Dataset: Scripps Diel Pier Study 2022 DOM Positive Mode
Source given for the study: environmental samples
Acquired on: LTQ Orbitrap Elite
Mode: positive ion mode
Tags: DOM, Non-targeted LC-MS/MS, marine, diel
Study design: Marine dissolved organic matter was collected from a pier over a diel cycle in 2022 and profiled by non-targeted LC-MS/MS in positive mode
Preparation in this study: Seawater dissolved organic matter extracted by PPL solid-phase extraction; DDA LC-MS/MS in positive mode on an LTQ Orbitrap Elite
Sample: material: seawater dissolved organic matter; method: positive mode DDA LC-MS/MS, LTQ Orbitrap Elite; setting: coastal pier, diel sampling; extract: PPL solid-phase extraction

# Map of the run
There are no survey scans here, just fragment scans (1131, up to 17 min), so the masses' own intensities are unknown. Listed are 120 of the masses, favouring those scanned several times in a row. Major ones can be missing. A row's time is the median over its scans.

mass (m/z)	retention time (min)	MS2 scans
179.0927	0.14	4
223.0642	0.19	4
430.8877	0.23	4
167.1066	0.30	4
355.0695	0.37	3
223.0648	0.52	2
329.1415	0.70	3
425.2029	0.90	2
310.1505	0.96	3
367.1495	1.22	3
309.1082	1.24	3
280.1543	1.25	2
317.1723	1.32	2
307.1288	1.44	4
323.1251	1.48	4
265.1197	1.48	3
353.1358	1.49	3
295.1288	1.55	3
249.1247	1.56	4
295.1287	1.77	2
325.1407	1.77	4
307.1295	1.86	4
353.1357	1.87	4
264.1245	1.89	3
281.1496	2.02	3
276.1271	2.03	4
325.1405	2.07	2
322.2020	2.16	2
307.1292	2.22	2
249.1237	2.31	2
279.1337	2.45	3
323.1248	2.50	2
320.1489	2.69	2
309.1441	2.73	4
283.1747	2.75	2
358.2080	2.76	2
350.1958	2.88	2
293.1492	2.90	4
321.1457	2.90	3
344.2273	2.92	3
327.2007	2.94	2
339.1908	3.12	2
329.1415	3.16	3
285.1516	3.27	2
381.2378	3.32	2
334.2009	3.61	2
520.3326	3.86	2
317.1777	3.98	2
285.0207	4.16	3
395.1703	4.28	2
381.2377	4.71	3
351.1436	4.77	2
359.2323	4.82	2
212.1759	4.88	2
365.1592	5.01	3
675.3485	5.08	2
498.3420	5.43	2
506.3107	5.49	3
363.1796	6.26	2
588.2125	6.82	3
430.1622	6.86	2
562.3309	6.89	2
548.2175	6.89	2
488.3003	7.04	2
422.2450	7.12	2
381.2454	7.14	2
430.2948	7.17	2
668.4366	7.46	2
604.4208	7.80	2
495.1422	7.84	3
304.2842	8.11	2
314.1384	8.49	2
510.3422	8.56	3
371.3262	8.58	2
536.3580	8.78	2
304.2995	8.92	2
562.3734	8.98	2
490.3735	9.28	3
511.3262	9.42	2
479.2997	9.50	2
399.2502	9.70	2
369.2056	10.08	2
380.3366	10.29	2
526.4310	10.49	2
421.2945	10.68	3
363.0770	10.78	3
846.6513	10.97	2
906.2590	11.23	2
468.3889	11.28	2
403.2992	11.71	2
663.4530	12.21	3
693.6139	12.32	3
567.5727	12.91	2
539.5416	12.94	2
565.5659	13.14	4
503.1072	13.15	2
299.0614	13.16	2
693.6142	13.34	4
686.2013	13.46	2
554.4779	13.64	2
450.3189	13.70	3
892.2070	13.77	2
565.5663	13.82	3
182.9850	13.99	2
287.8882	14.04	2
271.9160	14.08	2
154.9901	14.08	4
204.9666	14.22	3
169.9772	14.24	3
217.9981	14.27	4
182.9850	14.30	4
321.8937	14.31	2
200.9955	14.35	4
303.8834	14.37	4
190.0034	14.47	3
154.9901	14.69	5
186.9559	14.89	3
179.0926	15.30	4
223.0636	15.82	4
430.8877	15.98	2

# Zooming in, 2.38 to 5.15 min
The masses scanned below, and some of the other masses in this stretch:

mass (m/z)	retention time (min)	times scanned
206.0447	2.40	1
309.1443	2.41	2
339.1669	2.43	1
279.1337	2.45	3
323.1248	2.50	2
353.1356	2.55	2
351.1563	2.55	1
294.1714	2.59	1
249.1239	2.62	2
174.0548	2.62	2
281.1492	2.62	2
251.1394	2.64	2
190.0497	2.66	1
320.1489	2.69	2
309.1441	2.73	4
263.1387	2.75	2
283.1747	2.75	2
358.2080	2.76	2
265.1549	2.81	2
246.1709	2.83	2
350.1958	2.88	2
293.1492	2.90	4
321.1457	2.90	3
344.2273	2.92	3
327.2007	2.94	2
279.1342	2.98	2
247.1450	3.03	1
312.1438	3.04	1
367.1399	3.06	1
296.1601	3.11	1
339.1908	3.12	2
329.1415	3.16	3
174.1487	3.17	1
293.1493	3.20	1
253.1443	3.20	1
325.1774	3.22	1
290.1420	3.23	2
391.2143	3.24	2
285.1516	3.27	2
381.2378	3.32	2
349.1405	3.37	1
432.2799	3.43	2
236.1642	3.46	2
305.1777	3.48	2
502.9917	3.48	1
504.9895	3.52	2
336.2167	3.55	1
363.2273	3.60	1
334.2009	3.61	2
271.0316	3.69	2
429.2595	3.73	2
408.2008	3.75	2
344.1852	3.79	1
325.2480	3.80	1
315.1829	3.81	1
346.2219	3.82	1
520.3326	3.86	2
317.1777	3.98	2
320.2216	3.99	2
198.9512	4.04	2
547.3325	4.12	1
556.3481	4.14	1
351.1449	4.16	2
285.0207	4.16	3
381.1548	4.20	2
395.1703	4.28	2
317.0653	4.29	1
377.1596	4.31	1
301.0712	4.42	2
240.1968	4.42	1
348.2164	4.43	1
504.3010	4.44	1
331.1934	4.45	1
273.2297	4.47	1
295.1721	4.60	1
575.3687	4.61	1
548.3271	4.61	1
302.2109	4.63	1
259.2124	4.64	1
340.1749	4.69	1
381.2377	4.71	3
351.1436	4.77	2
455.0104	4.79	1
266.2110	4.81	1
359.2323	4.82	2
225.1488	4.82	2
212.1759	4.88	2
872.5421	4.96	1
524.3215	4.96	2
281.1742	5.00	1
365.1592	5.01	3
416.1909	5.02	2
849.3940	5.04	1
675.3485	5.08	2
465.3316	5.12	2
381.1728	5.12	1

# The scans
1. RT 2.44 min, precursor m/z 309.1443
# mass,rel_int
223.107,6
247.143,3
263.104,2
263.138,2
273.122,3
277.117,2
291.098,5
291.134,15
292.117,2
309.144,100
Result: Ion formula C15H21N2O5+; adduct and structure open.
Fragment ions:
309.144 = C15H21N2O5+ precursor
292.117 = C15H18NO5+ loss of NH3
291.134 = C15H19N2O4+ loss of H2O
277.117 = C14H17N2O4+ loss of CH4O
273.122 = C15H17N2O3+ loss of 2 H2O
263.138 = C14H19N2O3+ loss of CH2O2
247.143 = C14H19N2O2+ loss of CH2O3
223.107 = C11H15N2O3+ loss of C4H6O2

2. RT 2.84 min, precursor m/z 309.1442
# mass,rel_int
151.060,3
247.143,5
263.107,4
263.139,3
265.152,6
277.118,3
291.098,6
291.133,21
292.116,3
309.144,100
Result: Ion formula C15H21N2O5+; adduct and structure open.
Fragment ions:
309.144 = C15H21N2O5+ precursor
292.116 = C15H18NO5+ loss of NH3
291.133 = C15H19N2O4+ loss of H2O
277.118 = C14H17N2O4+ loss of CH4O
247.143 = C14H19N2O2+ loss of CH2O3
151.060 = C5H11O5+

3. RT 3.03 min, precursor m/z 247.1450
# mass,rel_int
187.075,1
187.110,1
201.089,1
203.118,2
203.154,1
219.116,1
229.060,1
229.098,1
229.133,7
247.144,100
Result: Ion formula C14H19N2O2+; adduct and structure open.
Fragment ions:
247.144 = C14H19N2O2+ precursor
229.133 = C14H17N2O+ loss of H2O
203.154 = C13H19N2+ loss of CO2
203.118 = C12H15N2O+ loss of C2H4O
187.110 = C13H15O+ loss of CH4N2O
187.075 = C12H11O2+ loss of C2H8N2

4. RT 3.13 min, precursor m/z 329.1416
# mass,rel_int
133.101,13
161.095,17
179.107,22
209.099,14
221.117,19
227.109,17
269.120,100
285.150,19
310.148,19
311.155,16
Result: Precursor loses CO2 to 285.150, C2H4O2 to 269.120. Small ions: 133.101 C10H13+. Formula candidates: C16H25O5S+, score 0.14.

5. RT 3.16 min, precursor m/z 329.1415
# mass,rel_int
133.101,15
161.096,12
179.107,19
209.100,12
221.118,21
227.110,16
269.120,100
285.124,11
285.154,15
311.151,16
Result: Precursor loses C2H4O2 to 269.120. Small ions: 133.101 C10H13+.

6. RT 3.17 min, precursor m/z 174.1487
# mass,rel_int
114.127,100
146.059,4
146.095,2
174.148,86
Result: C9H20NO2+; most likely C9H19NO2 as [M+H]+. No structure assigned. Likely class: Carboxylic acids and derivatives.
Possible structures for C9H19NO2 [M+H]+ (probability):
3-(hexylamino)propanoic acid, CCCCCCNCCC(=O)O, p=9%
Imagabalin, CCCC(C)CC(N)CC(=O)O, p=7%
something else, p=84%
Fragment ions:
174.148 = C9H20NO2+ precursor
114.127 = C7H16N+ loss of C2H4O2

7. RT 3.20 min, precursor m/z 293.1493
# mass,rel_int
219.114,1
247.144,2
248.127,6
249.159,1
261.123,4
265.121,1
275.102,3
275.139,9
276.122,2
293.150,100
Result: C15H21N2O4+; most likely C15H20N2O4 as [M+H]+. No structure assigned.
Possible structures for C15H20N2O4 [M+H]+ (probability):
Bripiodionen, CC(C)C1OC(=C2C(=O)C(CC(N)=O)N=C2O)C=CC1C, p=12%
Epiderstatin, CC1CC(C)C(O)=NC1=CC(=O)CC1CC(=O)N=C(O)C1, p=9%
something else, p=79%
Fragment ions:
293.150 = C15H21N2O4+ precursor
276.122 = C15H18NO4+ loss of NH3
275.139 = C15H19N2O3+ loss of H2O
261.123 = C14H17N2O3+ loss of CH4O
249.159 = C14H21N2O2+ loss of CO2
248.127 = C14H18NO3+ loss of CH3NO

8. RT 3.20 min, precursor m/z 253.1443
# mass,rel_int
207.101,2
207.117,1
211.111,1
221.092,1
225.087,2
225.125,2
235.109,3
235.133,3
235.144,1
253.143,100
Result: C14H21O4+; most likely C14H20O4 as [M+H]+. No structure assigned.

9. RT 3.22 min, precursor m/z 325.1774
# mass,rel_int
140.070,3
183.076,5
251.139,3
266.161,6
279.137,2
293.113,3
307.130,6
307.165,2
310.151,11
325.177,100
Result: Precursor loses H2O to 307.165.

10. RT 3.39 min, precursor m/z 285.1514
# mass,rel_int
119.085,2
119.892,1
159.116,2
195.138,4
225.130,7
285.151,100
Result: Best ion formula, uncertain: C15H25O3S+.
Fragment ions:
285.151 = C15H25O3S+ precursor
225.130 = C13H21OS+ loss of C2H4O2
195.138 = C12H19O2+ loss of C3H6OS
159.116 = C12H15+
119.085 = C9H11+

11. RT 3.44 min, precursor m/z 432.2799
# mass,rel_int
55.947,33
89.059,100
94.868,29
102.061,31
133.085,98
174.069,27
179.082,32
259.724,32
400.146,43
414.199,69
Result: Best ion formula, uncertain: C18H42NO10+.

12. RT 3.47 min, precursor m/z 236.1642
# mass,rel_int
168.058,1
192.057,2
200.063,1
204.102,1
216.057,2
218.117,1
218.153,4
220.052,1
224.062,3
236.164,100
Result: Ion formula C14H22NO2+; adduct and structure open. This scan alone may not settle the call.

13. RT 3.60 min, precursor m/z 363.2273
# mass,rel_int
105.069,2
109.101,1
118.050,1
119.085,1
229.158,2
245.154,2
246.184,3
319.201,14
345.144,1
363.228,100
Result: Best ion formula, uncertain: C20H31N2O4+.
Fragment ions:
363.228 = C20H31N2O4+ precursor
319.201 = C18H27N2O3+ loss of C2H4O
246.184 = C16H24NO+
229.158 = C16H21O+
119.085 = C9H11+
118.050 = C4H8NO3+
109.101 = C8H13+
105.069 = C8H9+

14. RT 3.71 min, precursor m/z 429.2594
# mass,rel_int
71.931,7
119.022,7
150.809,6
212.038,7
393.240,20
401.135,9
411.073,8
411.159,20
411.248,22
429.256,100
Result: Ion formula C21H37N2O7+; adduct and structure open. This scan alone may not settle the call.

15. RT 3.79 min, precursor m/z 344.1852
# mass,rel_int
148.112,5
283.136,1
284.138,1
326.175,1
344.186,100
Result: Ion formula C20H26NO4+; adduct and structure open.
Fragment ions:
344.186 = C20H26NO4+ precursor
148.112 = C10H14N+

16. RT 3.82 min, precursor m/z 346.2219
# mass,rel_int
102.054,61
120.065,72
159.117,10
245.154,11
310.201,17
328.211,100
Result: C17H32NO6+; most likely C17H31NO6 as [M+H]+. No structure assigned.
Fragment ions:
328.211 = C17H30NO5+ loss of H2O
159.117 = C12H15+
120.065 = C4H10NO3+
102.054 = C4H8NO2+

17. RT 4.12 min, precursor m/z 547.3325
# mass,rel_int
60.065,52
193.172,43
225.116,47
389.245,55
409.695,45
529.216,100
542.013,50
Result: Ion formula C24H51O13+; adduct and structure open. This scan alone may not settle the call.

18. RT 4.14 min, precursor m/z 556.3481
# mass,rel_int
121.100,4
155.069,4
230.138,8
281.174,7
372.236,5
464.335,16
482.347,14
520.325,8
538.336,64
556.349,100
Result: Formula C29H49NO9 ([M+H]+), rings plus double bonds: 6. No structure assigned.
Fragment ions:
556.349 = C29H50NO9+ precursor
538.336 = C29H48NO8+ loss of H2O
520.325 = C29H46NO7+ loss of 2 H2O
482.347 = C27H48NO6+ loss of C2H2O3
464.335 = C27H46NO5+ loss of C2H4O4
372.236 = C19H34NO6+
281.174 = C16H25O4+
230.138 = C11H20NO4+
155.069 = C8H11O3+
121.100 = C9H13+

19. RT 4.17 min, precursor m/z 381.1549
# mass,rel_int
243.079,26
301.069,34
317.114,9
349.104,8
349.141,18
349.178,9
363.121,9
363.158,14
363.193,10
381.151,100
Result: Unknown.

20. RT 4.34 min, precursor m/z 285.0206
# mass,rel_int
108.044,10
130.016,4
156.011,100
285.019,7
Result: [M+H]+ of C10H9ClN4O2S, probably Sulfachloropyridazine, Nc1ccc(S(=O)(=O)Nc2ccc(Cl)nn2)cc1. Likely class: Benzene and substituted derivatives.
Possible structures for C10H9ClN4O2S [M+H]+ (probability):
Sulfachloropyridazine, Nc1ccc(S(=O)(=O)Nc2ccc(Cl)nn2)cc1, p=89%
Sulfaclozine, Nc1ccc(S(=O)(=O)Nc2cncc(Cl)n2)cc1, p=4%
something else, p=7%
Fragment ions:
285.019 = C10H10ClN4O2S+ precursor
156.011 = C6H6NO2S+ from *S(=O)(=O)c1ccc(N)cc1
130.016 = C4H5ClN3+ from *Nc1ccc(Cl)nn1
108.044 = C6H6NO+

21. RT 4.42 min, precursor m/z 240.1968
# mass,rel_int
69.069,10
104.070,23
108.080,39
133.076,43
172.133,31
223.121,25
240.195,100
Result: Precursor loses C5H8 to 172.133. Small ions: 172.133 C9H18NO2+, 108.080 C7H10N+, 104.070 C4H10NO2+, 69.069 C5H9+.

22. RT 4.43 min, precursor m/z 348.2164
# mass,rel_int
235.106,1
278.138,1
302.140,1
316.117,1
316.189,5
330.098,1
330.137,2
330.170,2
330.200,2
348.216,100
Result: Best ion formula, uncertain: C20H30NO4+.

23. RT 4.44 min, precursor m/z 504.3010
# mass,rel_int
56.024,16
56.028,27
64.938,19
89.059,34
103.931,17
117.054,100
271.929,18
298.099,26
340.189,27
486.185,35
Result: Best ion formula, uncertain: C21H46NO12+. This scan alone may not settle the call.

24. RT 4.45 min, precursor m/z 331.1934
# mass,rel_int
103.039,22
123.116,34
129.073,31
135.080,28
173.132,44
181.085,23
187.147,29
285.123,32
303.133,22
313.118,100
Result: Small ions: 173.132 C13H17+, 123.116 C9H15+, 103.039 C4H7O3+.

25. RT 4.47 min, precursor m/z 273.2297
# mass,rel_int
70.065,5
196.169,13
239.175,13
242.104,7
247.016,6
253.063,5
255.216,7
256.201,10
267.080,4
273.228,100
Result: Small ions: 70.065 C4H8N+. Often a marker: 70.065 (proline immonium); isomers are possible.

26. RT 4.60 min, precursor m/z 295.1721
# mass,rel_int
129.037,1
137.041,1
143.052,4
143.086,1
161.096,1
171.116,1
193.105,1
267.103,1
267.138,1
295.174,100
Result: Formula candidates: C17H27O2S+, score 0.55. If C17H27O2S+: fragment formulas: 171.116 C13H15+, 161.096 C11H13O+, 143.086 C11H11+, 143.052 C7H11OS+, 137.041 C8H9S+, 129.037 C6H9OS+.

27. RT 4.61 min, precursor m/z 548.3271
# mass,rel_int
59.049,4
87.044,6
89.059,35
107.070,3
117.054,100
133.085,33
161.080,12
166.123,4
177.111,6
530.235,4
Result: [M+NH4]+ of C23H46O13, probably COC(=O)COCCOCCOCCOCCOCCOCCOCCOCCOCCOCCO. Likely class: Carboxylic acids and derivatives.
Possible structures for C23H46O13 [M+NH4]+ (probability):
COC(=O)COCCOCCOCCOCCOCCOCCOCCOCCOCCOCCO, p=72%
O=C(O)CCOCCOCCOCCOCCOCCOCCOCCOCCOCCOCCO, p=4%
something else, p=24%
Fragment ions:
177.111 = C8H17O4+ from *CCOCCOCCOCCO
161.080 = C7H13O4+
133.085 = C6H13O3+ from *CCOCCOCCO
117.054 = C5H9O3+
89.059 = C4H9O2+ from *CCOCCO
87.044 = C4H7O2+

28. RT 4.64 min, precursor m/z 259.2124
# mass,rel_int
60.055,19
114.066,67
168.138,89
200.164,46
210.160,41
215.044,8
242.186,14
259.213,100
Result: C12H27N4O2+; most likely C12H26N4O2 as [M+H]+. No structure assigned. Likely class: Carboxylic acids and derivatives.
Fragment ions:
259.213 = C12H27N4O2+ precursor
242.186 = C12H24N3O2+ loss of NH3
210.160 = C11H20N3O+
200.164 = C11H22NO2+ loss of CH5N3
168.138 = C10H18NO+ loss of C2H9N3O
114.066 = C4H8N3O+

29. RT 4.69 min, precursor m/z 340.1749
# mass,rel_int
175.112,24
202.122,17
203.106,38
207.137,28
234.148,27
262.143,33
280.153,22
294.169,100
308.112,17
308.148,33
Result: C17H26NO6+; most likely C17H25NO6 as [M+H]+. No structure assigned. Likely class: Carboxylic acids and derivatives.
Fragment ions:
308.148 = C16H22NO5+ loss of CH4O
294.169 = C16H24NO4+ loss of CH2O2
280.153 = C15H22NO4+ loss of C2H4O2
262.143 = C15H20NO3+ loss of C2H6O3
234.148 = C14H20NO2+
207.137 = C13H19O2+
203.106 = C13H15O2+
202.122 = C13H16NO+
175.112 = C12H15O+

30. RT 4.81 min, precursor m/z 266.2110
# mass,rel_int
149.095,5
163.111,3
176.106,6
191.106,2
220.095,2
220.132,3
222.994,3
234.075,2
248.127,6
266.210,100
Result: Best ion formula, uncertain: C16H28NO2+.

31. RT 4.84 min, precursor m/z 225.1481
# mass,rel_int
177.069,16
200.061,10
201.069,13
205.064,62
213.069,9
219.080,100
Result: Best ion formula, uncertain: C13H21O3+. This spectrum alone may not be enough to confirm it.

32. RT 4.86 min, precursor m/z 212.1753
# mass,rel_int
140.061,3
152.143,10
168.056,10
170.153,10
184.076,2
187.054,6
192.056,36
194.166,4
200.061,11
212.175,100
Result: Best ion formula, uncertain: C11H22N3O+. This spectrum alone may not be enough to confirm it.

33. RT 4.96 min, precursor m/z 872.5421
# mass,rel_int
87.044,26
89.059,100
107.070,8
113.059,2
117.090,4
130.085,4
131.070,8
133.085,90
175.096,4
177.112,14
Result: [M+NH4]+ of C38H78O20, probably OCCOCCOCCOCCOCCOCCOCCOCCOCCOCCOCCOCCOCCOCCOCCOCCOCCOCCOCCO. Likely class: Organooxygen compounds.
Possible structures for C38H78O20 [M+NH4]+ (probability):
OCCOCCOCCOCCOCCOCCOCCOCCOCCOCCOCCOCCOCCOCCOCCOCCOCCOCCOCCO, p=73%
something else, p=27%
Fragment ions:
177.112 = C8H17O4+ from *CCOCCOCCOCCO
133.085 = C6H13O3+ from *CCOCCOCCO
131.070 = C6H11O3+
117.090 = C6H13O2+
107.070 = C4H11O3+ from *OCCOCCO
89.059 = C4H9O2+ from *CCOCCO
87.044 = C4H7O2+

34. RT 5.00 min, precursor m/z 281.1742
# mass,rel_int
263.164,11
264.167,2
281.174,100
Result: C16H25O4+; most likely C16H24O4 as [M+H]+. No structure assigned. This scan alone may not settle the call.
Fragment ions:
281.174 = C16H25O4+ precursor
263.164 = C16H23O3+ loss of H2O

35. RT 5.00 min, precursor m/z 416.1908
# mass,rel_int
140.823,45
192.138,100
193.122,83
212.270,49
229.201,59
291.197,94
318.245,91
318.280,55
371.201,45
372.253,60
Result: Best ion formula, uncertain: C19H30NO9+. Another ion of the same compound would help confirm this.

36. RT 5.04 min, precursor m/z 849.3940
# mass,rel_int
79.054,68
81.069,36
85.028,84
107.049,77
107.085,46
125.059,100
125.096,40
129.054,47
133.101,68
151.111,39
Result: Small ions: 151.111 C10H15O+, 133.101 C10H13+, 129.054 C6H9O3+, 125.096 C8H13O+, 125.059 C7H9O2+, 107.085 C8H11+, 107.049 C7H7O+, 85.028 C4H5O2+, 81.069 C6H9+, 79.054 C6H7+.

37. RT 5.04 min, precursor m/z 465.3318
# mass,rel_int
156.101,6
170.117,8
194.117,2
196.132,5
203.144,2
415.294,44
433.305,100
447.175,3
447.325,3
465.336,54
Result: Precursor loses CH4O to 433.305. Formula candidates: C26H45N2O5+, score 0.77. If C26H45N2O5+: peaks explained: 433.305 C25H41N2O4+, 415.294 C25H39N2O3+, 196.132 C11H18NO2+, 170.117 C9H16NO2+, 156.101 C8H14NO2+.

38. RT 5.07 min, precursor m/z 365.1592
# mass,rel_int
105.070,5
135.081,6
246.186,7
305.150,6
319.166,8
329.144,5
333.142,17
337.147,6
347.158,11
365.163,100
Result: Small ions: 105.070 C8H9+.

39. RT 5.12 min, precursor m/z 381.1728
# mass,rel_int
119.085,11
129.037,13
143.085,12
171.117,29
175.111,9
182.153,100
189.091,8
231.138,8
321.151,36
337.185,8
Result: Precursor loses C2H4O2 to 321.151. Small ions: 171.117 C13H15+, 143.085 C11H11+, 119.085 C9H11+.

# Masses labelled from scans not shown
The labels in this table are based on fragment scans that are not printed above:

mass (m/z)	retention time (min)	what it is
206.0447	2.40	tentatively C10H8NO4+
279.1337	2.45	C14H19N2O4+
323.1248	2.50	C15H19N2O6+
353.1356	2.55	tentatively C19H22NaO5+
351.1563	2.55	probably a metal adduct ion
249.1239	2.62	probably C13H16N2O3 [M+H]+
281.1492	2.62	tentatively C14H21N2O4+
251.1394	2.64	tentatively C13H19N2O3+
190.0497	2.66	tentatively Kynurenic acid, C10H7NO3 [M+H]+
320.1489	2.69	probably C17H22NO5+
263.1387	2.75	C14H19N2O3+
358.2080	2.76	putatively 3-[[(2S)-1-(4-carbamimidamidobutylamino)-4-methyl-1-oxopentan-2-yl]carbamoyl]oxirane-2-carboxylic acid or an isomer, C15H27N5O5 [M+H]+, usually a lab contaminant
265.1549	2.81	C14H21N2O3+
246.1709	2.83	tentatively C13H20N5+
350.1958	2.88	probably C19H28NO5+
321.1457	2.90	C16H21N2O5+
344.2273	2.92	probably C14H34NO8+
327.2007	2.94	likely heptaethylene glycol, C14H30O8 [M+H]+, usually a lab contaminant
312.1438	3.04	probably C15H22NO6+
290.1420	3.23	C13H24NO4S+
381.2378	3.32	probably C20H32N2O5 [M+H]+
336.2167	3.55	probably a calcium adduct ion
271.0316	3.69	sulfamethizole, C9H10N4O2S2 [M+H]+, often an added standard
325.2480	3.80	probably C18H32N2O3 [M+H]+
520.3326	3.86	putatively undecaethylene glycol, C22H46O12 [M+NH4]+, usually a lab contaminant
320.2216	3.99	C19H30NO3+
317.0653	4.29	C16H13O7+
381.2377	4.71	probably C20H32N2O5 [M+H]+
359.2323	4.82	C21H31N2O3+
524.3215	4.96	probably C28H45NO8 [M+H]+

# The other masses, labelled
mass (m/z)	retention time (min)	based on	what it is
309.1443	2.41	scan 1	C15H21N2O5+
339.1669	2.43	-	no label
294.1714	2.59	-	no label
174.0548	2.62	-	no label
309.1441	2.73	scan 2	C15H21N2O5+
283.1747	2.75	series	probably a PEG-type polymer or detergent, in a series with steps of C2H4O
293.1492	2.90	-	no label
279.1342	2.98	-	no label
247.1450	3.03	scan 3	C14H19N2O2+
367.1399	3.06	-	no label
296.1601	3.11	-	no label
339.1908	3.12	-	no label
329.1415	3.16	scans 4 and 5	no label
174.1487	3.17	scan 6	probably C9H19NO2 [M+H]+
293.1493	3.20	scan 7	probably C15H20N2O4 [M+H]+
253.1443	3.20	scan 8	probably C14H20O4 [M+H]+
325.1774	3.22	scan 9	no label
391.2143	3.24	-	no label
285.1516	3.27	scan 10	tentatively C15H25O3S+
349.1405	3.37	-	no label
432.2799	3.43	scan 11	tentatively C18H42NO10+
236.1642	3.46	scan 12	probably C14H22NO2+
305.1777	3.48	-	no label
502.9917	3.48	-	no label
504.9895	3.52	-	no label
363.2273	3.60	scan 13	tentatively C20H31N2O4+
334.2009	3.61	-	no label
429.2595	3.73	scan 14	probably C21H37N2O7+
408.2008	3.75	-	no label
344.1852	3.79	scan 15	C20H26NO4+
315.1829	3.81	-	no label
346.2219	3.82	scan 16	probably C17H31NO6 [M+H]+
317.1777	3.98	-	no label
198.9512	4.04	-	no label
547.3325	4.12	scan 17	probably C24H51O13+, in a PEG-type series, so probably a contaminant
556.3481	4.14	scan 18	probably C29H49NO9 [M+H]+
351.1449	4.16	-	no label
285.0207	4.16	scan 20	likely Sulfachloropyridazine, C10H9ClN4O2S [M+H]+, often an added standard
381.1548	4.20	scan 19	no label
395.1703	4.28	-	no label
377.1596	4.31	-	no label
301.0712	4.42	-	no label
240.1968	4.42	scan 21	no label
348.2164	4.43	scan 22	tentatively C20H30NO4+
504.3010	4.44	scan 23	tentatively C21H46NO12+
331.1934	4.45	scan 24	no label
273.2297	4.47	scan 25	no label
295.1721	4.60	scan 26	no label
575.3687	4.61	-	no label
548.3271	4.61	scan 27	likely COC(=O)COCCOCCOCCOCCOCCOCCOCCOCCOCCOCCO, C23H46O13 [M+NH4]+, usually a lab contaminant
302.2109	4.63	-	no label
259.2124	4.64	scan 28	probably C12H26N4O2 [M+H]+
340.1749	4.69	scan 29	probably C17H25NO6 [M+H]+
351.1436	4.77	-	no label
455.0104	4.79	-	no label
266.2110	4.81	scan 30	tentatively C16H28NO2+
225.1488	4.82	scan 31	tentatively C13H21O3+
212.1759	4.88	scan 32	tentatively C11H22N3O+
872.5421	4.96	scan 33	likely OCCOCCOCCOCCOCCOCCOCCOCCOCCOCCOCCOCCOCCOCCOCCOCCOCCOCCOCCO, C38H78O20 [M+NH4]+, usually a lab contaminant
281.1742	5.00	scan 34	probably C16H24O4 [M+H]+
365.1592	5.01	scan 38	no label
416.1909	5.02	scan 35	tentatively C19H30NO9+
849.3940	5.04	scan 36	no label
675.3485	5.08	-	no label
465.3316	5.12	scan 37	no label
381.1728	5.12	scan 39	no label